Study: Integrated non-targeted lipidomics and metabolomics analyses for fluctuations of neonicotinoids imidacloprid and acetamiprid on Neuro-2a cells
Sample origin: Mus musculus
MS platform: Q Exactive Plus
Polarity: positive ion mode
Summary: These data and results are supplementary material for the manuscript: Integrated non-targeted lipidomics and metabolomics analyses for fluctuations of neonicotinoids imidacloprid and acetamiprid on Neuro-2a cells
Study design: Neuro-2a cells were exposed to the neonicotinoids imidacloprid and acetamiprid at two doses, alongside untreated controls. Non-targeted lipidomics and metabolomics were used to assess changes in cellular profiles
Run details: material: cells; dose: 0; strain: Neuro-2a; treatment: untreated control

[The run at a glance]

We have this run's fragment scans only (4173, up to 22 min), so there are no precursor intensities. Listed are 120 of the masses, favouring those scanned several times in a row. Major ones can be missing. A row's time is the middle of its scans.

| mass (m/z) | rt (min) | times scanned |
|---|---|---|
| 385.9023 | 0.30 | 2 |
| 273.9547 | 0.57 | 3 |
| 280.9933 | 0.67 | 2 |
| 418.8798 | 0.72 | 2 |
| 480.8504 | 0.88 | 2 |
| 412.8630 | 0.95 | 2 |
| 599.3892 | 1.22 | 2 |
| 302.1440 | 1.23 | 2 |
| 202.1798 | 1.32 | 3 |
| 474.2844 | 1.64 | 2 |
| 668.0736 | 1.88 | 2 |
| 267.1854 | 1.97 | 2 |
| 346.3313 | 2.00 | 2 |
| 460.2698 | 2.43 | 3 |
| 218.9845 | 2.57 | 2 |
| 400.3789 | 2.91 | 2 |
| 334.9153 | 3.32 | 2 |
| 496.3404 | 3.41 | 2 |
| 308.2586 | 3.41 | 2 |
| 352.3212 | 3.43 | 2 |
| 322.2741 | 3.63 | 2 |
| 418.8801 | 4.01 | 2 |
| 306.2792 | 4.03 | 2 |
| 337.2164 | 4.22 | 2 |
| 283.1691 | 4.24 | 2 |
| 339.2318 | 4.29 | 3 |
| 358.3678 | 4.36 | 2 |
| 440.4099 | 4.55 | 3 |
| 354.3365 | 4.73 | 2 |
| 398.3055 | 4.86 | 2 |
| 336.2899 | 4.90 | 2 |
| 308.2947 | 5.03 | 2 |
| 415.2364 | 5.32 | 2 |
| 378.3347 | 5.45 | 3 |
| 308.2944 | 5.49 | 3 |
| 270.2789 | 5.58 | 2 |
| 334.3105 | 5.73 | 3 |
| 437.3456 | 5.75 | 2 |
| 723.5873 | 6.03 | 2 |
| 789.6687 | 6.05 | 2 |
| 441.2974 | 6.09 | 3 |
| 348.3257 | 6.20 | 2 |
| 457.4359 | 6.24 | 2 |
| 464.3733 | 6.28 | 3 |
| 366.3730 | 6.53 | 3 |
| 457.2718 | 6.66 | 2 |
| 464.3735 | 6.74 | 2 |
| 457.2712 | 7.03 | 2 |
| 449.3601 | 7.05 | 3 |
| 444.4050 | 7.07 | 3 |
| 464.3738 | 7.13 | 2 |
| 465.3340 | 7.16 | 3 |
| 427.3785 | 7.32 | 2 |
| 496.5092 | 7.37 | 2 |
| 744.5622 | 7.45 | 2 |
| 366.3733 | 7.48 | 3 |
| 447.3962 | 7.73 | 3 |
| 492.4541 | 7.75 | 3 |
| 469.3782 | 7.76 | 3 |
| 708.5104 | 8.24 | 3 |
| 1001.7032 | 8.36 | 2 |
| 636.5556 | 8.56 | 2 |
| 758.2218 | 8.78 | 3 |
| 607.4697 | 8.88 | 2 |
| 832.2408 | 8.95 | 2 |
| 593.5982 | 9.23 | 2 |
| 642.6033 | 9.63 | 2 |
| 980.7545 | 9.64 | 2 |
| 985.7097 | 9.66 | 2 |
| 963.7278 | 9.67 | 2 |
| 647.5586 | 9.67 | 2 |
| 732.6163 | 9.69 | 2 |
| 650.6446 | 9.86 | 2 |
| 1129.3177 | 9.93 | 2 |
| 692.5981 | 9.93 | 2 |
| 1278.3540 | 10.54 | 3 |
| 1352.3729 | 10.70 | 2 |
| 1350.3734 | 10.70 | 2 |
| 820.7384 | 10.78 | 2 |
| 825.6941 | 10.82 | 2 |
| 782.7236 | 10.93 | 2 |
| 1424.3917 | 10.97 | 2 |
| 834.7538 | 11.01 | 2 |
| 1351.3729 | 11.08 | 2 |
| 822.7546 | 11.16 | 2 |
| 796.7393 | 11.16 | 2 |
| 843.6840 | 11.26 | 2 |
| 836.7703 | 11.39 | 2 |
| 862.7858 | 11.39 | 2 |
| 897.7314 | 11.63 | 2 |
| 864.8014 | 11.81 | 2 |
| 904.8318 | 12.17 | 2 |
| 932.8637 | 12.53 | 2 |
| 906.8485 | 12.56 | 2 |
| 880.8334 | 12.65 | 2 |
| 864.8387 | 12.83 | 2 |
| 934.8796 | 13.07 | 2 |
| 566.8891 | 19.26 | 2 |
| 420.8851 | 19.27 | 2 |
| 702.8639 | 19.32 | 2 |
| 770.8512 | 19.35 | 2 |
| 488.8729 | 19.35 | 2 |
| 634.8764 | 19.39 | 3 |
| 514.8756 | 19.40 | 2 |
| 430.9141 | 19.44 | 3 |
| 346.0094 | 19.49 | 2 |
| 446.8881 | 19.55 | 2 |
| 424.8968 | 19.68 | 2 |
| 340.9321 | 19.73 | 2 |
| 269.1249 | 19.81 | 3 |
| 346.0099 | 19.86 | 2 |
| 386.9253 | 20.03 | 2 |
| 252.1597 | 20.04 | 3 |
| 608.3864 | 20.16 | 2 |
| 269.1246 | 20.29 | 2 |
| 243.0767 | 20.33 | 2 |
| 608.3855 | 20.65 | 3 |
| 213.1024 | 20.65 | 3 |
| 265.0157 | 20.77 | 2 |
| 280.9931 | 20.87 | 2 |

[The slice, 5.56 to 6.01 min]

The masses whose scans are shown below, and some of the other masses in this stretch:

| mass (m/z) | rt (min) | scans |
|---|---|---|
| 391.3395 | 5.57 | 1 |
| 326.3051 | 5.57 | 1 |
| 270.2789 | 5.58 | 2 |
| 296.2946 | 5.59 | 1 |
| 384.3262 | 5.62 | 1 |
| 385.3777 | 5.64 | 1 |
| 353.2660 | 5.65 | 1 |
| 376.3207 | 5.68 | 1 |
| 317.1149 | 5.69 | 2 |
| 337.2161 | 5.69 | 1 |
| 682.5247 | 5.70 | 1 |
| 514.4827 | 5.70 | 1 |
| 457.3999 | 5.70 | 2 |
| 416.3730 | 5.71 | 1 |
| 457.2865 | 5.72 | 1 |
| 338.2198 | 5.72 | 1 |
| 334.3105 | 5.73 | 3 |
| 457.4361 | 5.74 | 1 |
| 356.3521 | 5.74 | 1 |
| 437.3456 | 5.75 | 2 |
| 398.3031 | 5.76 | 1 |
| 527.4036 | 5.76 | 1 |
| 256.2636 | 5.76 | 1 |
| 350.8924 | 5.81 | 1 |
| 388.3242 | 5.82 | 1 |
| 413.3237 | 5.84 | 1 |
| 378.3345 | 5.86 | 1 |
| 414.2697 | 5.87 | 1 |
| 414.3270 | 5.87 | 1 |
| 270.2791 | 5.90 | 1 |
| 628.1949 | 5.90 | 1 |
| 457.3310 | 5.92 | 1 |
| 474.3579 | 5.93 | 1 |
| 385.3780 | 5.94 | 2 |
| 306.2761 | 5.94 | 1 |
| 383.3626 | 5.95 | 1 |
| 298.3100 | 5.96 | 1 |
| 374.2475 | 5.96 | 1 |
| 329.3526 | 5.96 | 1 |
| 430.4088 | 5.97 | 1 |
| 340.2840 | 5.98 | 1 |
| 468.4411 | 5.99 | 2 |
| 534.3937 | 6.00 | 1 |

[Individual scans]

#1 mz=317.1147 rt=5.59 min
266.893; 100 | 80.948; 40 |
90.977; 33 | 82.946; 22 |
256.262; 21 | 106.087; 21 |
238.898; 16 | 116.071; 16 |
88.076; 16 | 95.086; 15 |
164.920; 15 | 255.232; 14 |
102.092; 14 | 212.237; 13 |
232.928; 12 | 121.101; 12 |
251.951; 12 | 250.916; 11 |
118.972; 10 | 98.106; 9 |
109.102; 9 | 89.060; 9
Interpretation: Low-mass fragments fit 116.071 C5H10NO2+, 109.102 C8H13+, 106.087 C4H12NO2+, 102.092 C5H12NO+, 95.086 C7H11+, 89.060 C4H9O2+, 88.076 C4H10NO+.

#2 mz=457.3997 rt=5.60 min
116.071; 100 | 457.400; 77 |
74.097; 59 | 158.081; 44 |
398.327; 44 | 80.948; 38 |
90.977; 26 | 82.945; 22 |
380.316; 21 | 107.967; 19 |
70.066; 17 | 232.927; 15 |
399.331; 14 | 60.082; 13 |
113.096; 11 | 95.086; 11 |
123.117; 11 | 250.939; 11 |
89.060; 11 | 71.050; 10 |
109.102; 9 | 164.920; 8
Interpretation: Tentative formulas, best first: C26H53N2O4+ 0.37. Mass differences fit C3H9N to 398.327. Low-mass fragments fit 116.071 C5H10NO2+, 113.096 C7H13O+, 109.102 C8H13+, 95.086 C7H11+, 89.060 C4H9O2+, 74.097 C4H12N+, 71.050 C4H7O+, 70.066 C4H8N+.

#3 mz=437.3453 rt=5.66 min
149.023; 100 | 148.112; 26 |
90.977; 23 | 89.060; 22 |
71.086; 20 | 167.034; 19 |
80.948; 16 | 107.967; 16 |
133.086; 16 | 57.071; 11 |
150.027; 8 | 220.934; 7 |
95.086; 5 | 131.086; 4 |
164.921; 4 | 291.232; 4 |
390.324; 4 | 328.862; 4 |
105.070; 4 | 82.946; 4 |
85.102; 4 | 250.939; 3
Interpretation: Low-mass fragments fit 148.112 C10H14N+, 133.086 C6H13O3+, 95.086 C7H11+, 89.060 C4H9O2+, 71.086 C5H11+, 57.071 C4H9+.

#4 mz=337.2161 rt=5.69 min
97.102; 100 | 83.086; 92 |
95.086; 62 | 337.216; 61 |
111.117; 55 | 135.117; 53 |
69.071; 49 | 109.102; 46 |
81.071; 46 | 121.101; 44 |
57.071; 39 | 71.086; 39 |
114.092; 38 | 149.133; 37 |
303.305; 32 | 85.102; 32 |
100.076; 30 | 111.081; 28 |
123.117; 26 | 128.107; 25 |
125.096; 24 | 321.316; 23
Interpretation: Low-mass fragments fit 149.133 C11H17+, 135.117 C10H15+, 128.107 C7H14NO+, 125.096 C8H13O+, 114.092 C6H12NO+, 111.117 C8H15+, 111.081 C7H11O+, 109.102 C8H13+, 100.076 C5H10NO+, 97.102 C7H13+, 95.086 C7H11+, 85.102 C6H13+, 83.086 C6H11+, 81.071 C6H9+, 71.086 C5H11+, 69.071 C5H9+.

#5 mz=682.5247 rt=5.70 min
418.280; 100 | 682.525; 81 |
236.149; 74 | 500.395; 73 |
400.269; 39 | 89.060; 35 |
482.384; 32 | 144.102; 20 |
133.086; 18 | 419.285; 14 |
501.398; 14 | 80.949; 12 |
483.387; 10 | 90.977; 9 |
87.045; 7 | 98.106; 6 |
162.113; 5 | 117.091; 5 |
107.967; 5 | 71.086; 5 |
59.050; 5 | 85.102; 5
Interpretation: Tentative formulas, best first: C39H72NO8+ 0.82. If right, neutral C39H71NO8, [M+H]+. Under C39H72NO8+: fragment formulas: 500.395 C28H54NO6+, 482.384 C28H52NO5+, 418.280 C21H40NO7+, 400.269 C21H38NO6+, 236.149 C10H22NO5+, 162.113 C7H16NO3+, 144.102 C7H14NO2+, 117.091 C6H13O2+, 87.045 C4H7O2+, 85.102 C6H13+, 71.086 C5H11+, 59.050 C3H7O+.

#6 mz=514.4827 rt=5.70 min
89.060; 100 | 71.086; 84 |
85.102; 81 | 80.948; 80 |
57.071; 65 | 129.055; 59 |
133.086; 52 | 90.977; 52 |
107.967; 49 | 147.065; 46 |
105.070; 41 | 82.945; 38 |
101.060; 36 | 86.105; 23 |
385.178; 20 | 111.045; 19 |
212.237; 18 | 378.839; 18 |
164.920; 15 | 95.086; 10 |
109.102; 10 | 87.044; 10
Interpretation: Best ion formula, uncertain: C31H64NO4+. The call may need more than this one scan.
Annotated peaks:
m/z 57.071 C4H9+
m/z 71.086 C5H11+
m/z 85.102 C6H13+
m/z 87.044 C4H7O2+
m/z 95.086 C7H11+
m/z 101.060 C5H9O2+
m/z 105.070 C8H9+
m/z 109.102 C8H13+
m/z 111.045 C6H7O2+
m/z 129.055 C6H9O3+
m/z 147.065 C6H11O4+
m/z 212.237 C14H30N+

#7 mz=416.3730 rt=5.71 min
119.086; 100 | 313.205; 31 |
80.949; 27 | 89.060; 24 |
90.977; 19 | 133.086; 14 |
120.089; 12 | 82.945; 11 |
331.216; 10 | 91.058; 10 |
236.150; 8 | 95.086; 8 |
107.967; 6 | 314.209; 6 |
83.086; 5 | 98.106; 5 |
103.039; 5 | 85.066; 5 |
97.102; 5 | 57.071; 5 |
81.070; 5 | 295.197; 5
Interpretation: Best ion formula, uncertain: C24H50NO4+.
Annotated peaks:
m/z 57.071 C4H9+
m/z 81.070 C6H9+
m/z 83.086 C6H11+
m/z 85.066 C5H9O+
m/z 95.086 C7H11+
m/z 97.102 C7H13+
m/z 103.039 C4H7O3+
m/z 119.086 C9H11+

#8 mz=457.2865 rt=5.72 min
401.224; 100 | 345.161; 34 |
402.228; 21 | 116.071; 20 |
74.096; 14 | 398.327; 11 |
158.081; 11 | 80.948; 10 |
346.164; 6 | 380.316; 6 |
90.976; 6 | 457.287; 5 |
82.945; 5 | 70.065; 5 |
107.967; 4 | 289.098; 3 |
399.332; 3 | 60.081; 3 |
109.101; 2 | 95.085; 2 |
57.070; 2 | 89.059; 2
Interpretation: Mass differences fit C4H8 to 401.224. Low-mass fragments fit 158.081 C7H12NO3+, 116.071 C5H10NO2+, 74.096 C4H12N+.

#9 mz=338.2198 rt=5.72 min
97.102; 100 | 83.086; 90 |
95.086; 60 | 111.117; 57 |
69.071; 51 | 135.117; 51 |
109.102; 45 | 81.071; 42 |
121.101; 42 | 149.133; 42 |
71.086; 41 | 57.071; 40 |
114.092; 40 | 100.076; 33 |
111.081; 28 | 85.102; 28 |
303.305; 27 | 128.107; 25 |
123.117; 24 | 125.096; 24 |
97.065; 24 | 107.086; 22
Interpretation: Low-mass fragments fit 149.133 C11H17+, 135.117 C10H15+, 128.107 C7H14NO+, 125.096 C8H13O+, 114.092 C6H12NO+, 111.117 C8H15+, 111.081 C7H11O+, 109.102 C8H13+, 107.086 C8H11+, 100.076 C5H10NO+, 97.102 C7H13+, 97.065 C6H9O+, 95.086 C7H11+, 85.102 C6H13+, 83.086 C6H11+, 81.071 C6H9+, 71.086 C5H11+, 69.071 C5H9+.

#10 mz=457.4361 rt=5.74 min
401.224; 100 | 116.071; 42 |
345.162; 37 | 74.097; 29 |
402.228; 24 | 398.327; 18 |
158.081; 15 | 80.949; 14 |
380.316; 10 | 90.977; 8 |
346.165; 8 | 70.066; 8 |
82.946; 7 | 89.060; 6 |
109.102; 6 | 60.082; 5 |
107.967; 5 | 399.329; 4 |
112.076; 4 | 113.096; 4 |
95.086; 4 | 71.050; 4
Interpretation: Low-mass fragments fit 158.081 C7H12NO3+, 116.071 C5H10NO2+, 109.102 C8H13+, 89.060 C4H9O2+, 74.097 C4H12N+, 70.066 C4H8N+.

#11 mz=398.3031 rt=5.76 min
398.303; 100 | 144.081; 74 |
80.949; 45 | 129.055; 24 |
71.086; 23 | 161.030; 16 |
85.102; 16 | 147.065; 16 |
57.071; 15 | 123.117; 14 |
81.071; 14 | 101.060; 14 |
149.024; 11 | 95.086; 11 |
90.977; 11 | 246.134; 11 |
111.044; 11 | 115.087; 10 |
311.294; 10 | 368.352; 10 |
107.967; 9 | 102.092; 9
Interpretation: Likely formula C24H41NO2 ([M+Na]+, ion C24H41NNaO2+). This ion alone may not settle the call.
Annotated peaks:
m/z 57.071 C4H9+
m/z 71.086 C5H11+
m/z 81.071 C6H9+
m/z 85.102 C6H13+
m/z 95.086 C7H11+
m/z 101.060 C5H9O2+
m/z 102.092 C5H12NO+
m/z 111.044 C6H7O2+
m/z 129.055 C7H8NNa+•
m/z 144.081 C10H10N+
m/z 311.294 C20H39O2+ (C4H2NNa lost)
m/z 398.303 C24H41NNaO2+ precursor

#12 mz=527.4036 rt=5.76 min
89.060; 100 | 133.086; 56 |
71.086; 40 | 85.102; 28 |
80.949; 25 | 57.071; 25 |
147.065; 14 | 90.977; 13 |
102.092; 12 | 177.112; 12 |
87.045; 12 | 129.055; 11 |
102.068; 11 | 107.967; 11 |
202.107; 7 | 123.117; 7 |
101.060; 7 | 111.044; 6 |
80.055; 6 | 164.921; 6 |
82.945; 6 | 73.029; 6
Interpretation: Low-mass fragments fit 133.086 C6H13O3+, 129.055 C6H9O3+, 111.044 C6H7O2+, 102.092 C5H12NO+, 101.060 C5H9O2+, 89.060 C4H9O2+, 87.045 C4H7O2+, 85.102 C6H13+, 73.029 C3H5O2+, 71.086 C5H11+.

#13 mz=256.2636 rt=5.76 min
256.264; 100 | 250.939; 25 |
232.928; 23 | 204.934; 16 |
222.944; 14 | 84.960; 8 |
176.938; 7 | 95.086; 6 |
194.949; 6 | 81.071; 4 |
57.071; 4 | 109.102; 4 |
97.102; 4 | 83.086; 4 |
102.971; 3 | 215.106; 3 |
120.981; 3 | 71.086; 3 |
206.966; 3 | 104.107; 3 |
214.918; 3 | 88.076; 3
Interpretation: Low-mass fragments fit 104.107 C5H14NO+, 97.102 C7H13+, 88.076 C4H10NO+, 83.086 C6H11+, 71.086 C5H11+.

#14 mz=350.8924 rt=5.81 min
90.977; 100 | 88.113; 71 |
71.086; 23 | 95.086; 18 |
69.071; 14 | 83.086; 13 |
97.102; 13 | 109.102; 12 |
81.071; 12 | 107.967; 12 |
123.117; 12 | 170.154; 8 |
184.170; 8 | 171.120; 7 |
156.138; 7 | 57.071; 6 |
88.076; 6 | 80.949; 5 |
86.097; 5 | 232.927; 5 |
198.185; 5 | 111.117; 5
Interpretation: Low-mass fragments fit 111.117 C8H15+, 109.102 C8H13+, 97.102 C7H13+, 95.086 C7H11+, 88.113 C5H14N+, 88.076 C4H10NO+, 86.097 C5H12N+, 83.086 C6H11+, 81.071 C6H9+, 71.086 C5H11+, 69.071 C5H9+.

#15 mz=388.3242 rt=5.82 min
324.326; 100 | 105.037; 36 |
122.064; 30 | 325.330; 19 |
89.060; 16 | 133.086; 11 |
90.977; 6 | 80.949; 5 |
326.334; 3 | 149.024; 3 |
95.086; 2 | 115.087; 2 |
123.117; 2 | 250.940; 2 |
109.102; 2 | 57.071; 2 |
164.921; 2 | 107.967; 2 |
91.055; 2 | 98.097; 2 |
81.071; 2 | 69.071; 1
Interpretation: Low-mass fragments fit 133.086 C6H13O3+, 89.060 C4H9O2+.

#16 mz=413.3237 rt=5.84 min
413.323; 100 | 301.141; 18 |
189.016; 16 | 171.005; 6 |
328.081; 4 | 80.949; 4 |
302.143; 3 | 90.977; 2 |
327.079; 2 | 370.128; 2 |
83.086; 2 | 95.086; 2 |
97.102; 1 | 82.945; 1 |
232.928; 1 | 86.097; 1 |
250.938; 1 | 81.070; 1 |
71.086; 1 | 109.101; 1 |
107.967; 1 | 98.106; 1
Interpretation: Best ion formula, uncertain: C22H46NaO5+. This ion alone may not settle the call.

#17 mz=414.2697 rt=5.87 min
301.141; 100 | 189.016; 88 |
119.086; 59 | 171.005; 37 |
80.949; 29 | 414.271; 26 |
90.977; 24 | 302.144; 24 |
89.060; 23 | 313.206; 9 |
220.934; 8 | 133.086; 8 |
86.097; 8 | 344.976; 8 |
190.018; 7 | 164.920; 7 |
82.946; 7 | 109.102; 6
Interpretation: Low-mass fragments fit 133.086 C6H13O3+, 119.086 C9H11+, 109.102 C8H13+, 89.060 C4H9O2+, 86.097 C5H12N+.

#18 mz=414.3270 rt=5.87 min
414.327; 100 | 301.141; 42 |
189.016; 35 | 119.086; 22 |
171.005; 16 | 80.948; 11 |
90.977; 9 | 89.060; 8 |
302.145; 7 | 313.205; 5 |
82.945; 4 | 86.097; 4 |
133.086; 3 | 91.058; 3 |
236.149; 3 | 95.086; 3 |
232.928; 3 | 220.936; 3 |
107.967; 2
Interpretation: Low-mass fragments fit 119.086 C9H11+, 95.086 C7H11+, 89.060 C4H9O2+, 86.097 C5H12N+.

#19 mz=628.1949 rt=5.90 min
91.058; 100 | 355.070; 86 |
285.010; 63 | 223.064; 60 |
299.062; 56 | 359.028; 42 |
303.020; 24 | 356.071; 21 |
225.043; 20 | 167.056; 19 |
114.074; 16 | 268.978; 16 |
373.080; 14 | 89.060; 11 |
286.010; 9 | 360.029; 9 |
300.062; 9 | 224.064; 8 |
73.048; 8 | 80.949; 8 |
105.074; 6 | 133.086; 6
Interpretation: Likely siloxane background ion.

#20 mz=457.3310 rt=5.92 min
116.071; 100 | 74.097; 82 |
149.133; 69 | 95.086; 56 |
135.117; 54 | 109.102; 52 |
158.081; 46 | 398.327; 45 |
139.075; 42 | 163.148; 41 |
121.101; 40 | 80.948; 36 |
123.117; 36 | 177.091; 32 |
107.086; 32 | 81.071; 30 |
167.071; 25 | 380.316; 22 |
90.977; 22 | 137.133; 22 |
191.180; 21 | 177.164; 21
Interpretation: Low-mass fragments fit 163.148 C12H19+, 158.081 C7H12NO3+, 149.133 C11H17+, 137.133 C10H17+, 135.117 C10H15+, 116.071 C5H10NO2+, 109.102 C8H13+, 107.086 C8H11+, 95.086 C7H11+, 81.071 C6H9+, 74.097 C4H12N+.

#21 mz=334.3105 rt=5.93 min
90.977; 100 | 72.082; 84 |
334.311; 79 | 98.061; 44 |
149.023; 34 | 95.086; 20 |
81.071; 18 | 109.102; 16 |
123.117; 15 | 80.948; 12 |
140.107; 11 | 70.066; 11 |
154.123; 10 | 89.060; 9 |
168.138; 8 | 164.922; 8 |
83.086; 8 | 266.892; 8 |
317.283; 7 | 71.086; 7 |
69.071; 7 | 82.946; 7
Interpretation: Composition C22H40NO+; not identified further. Likely class: Pyrrolidines.
Annotated peaks:
m/z 69.071 C5H9+
m/z 70.066 C4H8N+
m/z 71.086 C5H11+
m/z 72.082 C4H10N+
m/z 81.071 C6H9+
m/z 83.086 C6H11+
m/z 95.086 C7H11+
m/z 98.061 C5H8NO+
m/z 109.102 C8H13+
m/z 140.107 C8H14NO+
m/z 154.123 C9H16NO+
m/z 168.138 C10H18NO+
m/z 334.311 C22H40NO+ precursor

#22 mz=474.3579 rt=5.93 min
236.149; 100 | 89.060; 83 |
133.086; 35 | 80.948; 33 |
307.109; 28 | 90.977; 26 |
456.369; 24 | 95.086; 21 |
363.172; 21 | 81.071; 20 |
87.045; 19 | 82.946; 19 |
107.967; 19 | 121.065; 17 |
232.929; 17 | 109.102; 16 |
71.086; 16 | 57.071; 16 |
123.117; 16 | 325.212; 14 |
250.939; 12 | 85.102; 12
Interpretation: Low-mass fragments fit 133.086 C6H13O3+, 121.065 C8H9O+, 109.102 C8H13+, 95.086 C7H11+, 89.060 C4H9O2+, 87.045 C4H7O2+, 85.102 C6H13+, 81.071 C6H9+, 71.086 C5H11+.

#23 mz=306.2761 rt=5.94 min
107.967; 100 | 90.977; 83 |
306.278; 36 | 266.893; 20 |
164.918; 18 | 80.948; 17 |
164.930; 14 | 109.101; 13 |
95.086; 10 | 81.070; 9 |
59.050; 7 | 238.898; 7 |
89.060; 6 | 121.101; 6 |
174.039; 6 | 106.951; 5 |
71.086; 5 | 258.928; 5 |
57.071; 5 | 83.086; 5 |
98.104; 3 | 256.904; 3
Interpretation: Low-mass fragments fit 95.086 C7H11+, 89.060 C4H9O2+, 81.070 C6H9+, 71.086 C5H11+, 59.050 C3H7O+.

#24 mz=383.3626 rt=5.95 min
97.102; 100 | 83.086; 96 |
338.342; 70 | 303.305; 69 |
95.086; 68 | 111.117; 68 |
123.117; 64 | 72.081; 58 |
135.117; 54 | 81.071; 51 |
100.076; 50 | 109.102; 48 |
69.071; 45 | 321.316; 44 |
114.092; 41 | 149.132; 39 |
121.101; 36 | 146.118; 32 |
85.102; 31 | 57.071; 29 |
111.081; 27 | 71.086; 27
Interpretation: Tentative formulas, best first: C23H47N2O2+ 0.69. If right, neutral C23H46N2O2, [M+H]+. Under C23H47N2O2+: assigned ions: 338.342 C22H44NO+, 321.316 C22H41O+, 303.305 C22H39+, 149.132 C11H17+, 146.118 C7H16NO2+, 135.117 C10H15+, 114.092 C6H12NO+, 111.117 C8H15+, 111.081 C7H11O+, 109.102 C8H13+, 100.076 C5H10NO+, 97.102 C7H13+, 95.086 C7H11+, 85.102 C6H13+, 83.086 C6H11+, 81.071 C6H9+, 72.081 C4H10N+, 71.086 C5H11+, 69.071 C5H9+, 57.071 C4H9+. Mass differences fit CH3NO to 338.342.

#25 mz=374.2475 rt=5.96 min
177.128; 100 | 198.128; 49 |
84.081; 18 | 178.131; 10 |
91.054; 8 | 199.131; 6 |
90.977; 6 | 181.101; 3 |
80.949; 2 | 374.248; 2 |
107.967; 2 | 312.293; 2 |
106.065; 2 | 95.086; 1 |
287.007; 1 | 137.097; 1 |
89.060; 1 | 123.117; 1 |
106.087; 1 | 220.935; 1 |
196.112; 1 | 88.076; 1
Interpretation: Best ion formula, uncertain: C26H32NO+.
Annotated peaks:
m/z 84.081 C5H10N+
m/z 91.054 C7H7+
m/z 177.128 C12H17O+
m/z 198.128 C14H16N+
m/z 374.248 C26H32NO+ precursor

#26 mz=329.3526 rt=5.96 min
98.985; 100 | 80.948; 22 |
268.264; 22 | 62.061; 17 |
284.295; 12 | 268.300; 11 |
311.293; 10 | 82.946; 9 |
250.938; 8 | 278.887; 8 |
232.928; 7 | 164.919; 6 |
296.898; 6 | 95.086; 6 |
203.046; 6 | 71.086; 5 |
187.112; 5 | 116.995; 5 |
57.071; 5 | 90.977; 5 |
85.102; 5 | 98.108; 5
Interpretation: Mass differences fit C2H7N to 284.295. Low-mass fragments fit 95.086 C7H11+, 71.086 C5H11+.

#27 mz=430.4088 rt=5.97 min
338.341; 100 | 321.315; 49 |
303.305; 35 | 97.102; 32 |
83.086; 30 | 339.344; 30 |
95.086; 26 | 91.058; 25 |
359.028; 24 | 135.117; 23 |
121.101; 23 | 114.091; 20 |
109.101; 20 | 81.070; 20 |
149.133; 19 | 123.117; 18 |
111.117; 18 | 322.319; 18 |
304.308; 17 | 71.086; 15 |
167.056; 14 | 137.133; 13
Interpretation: Low-mass fragments fit 149.133 C11H17+, 137.133 C10H17+, 135.117 C10H15+, 114.091 C6H12NO+, 111.117 C8H15+, 109.101 C8H13+, 97.102 C7H13+, 95.086 C7H11+, 83.086 C6H11+, 81.070 C6H9+, 71.086 C5H11+.

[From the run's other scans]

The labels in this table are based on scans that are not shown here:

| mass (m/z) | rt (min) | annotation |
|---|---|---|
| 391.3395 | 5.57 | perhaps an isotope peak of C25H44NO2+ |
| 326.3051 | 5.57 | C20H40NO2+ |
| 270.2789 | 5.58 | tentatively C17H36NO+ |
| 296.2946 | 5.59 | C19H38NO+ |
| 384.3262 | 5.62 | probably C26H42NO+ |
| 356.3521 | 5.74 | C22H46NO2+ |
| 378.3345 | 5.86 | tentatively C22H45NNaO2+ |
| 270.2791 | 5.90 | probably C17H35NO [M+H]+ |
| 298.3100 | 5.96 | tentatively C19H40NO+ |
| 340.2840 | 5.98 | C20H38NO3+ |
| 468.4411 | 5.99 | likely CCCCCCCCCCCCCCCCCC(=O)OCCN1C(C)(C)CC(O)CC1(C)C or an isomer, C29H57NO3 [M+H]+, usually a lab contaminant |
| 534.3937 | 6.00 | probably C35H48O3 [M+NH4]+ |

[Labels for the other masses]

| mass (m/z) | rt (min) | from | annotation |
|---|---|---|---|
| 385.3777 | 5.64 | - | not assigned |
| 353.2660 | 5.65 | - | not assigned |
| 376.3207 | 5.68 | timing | probably [M+H]+ of the molecule that gives 398.3031 (C24H41NO2) |
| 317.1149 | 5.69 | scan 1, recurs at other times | not assigned (perhaps background, or a peak's tail) |
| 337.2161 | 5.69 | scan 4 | not assigned |
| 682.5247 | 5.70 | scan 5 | not assigned |
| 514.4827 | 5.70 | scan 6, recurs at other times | tentatively C31H64NO4+ (perhaps background, or a peak's tail) |
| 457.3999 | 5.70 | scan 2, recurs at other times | not assigned (perhaps background, or a peak's tail) |
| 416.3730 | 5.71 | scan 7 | tentatively C24H50NO4+ |
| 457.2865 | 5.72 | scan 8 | not assigned |
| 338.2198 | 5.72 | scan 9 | not assigned |
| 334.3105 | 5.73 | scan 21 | C22H40NO+ |
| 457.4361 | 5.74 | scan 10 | not assigned |
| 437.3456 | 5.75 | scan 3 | not assigned |
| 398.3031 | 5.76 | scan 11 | probably C24H41NO2 [M+Na]+ |
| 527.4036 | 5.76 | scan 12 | not assigned |
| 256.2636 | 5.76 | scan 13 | not assigned |
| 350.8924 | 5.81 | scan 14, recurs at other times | not assigned (perhaps background, or a peak's tail) |
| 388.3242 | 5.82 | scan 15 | not assigned |
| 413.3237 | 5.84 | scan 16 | tentatively C22H46NaO5+ |
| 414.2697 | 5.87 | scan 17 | not assigned |
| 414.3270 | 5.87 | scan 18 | not assigned |
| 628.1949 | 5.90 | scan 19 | probably a siloxane background ion |
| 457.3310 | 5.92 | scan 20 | not assigned |
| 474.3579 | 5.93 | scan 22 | not assigned |
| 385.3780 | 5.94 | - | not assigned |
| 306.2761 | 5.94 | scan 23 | not assigned |
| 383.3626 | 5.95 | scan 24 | not assigned |
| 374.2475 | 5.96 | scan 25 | tentatively C26H32NO+ |
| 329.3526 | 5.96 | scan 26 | not assigned |
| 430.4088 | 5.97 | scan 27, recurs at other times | not assigned (perhaps background, or a peak's tail) |

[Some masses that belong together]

- At 5.76 min, 2 masses probably come from one molecule, C24H41NO2: 398.3031 [M+Na]+ and 376.3207 [M+H]+.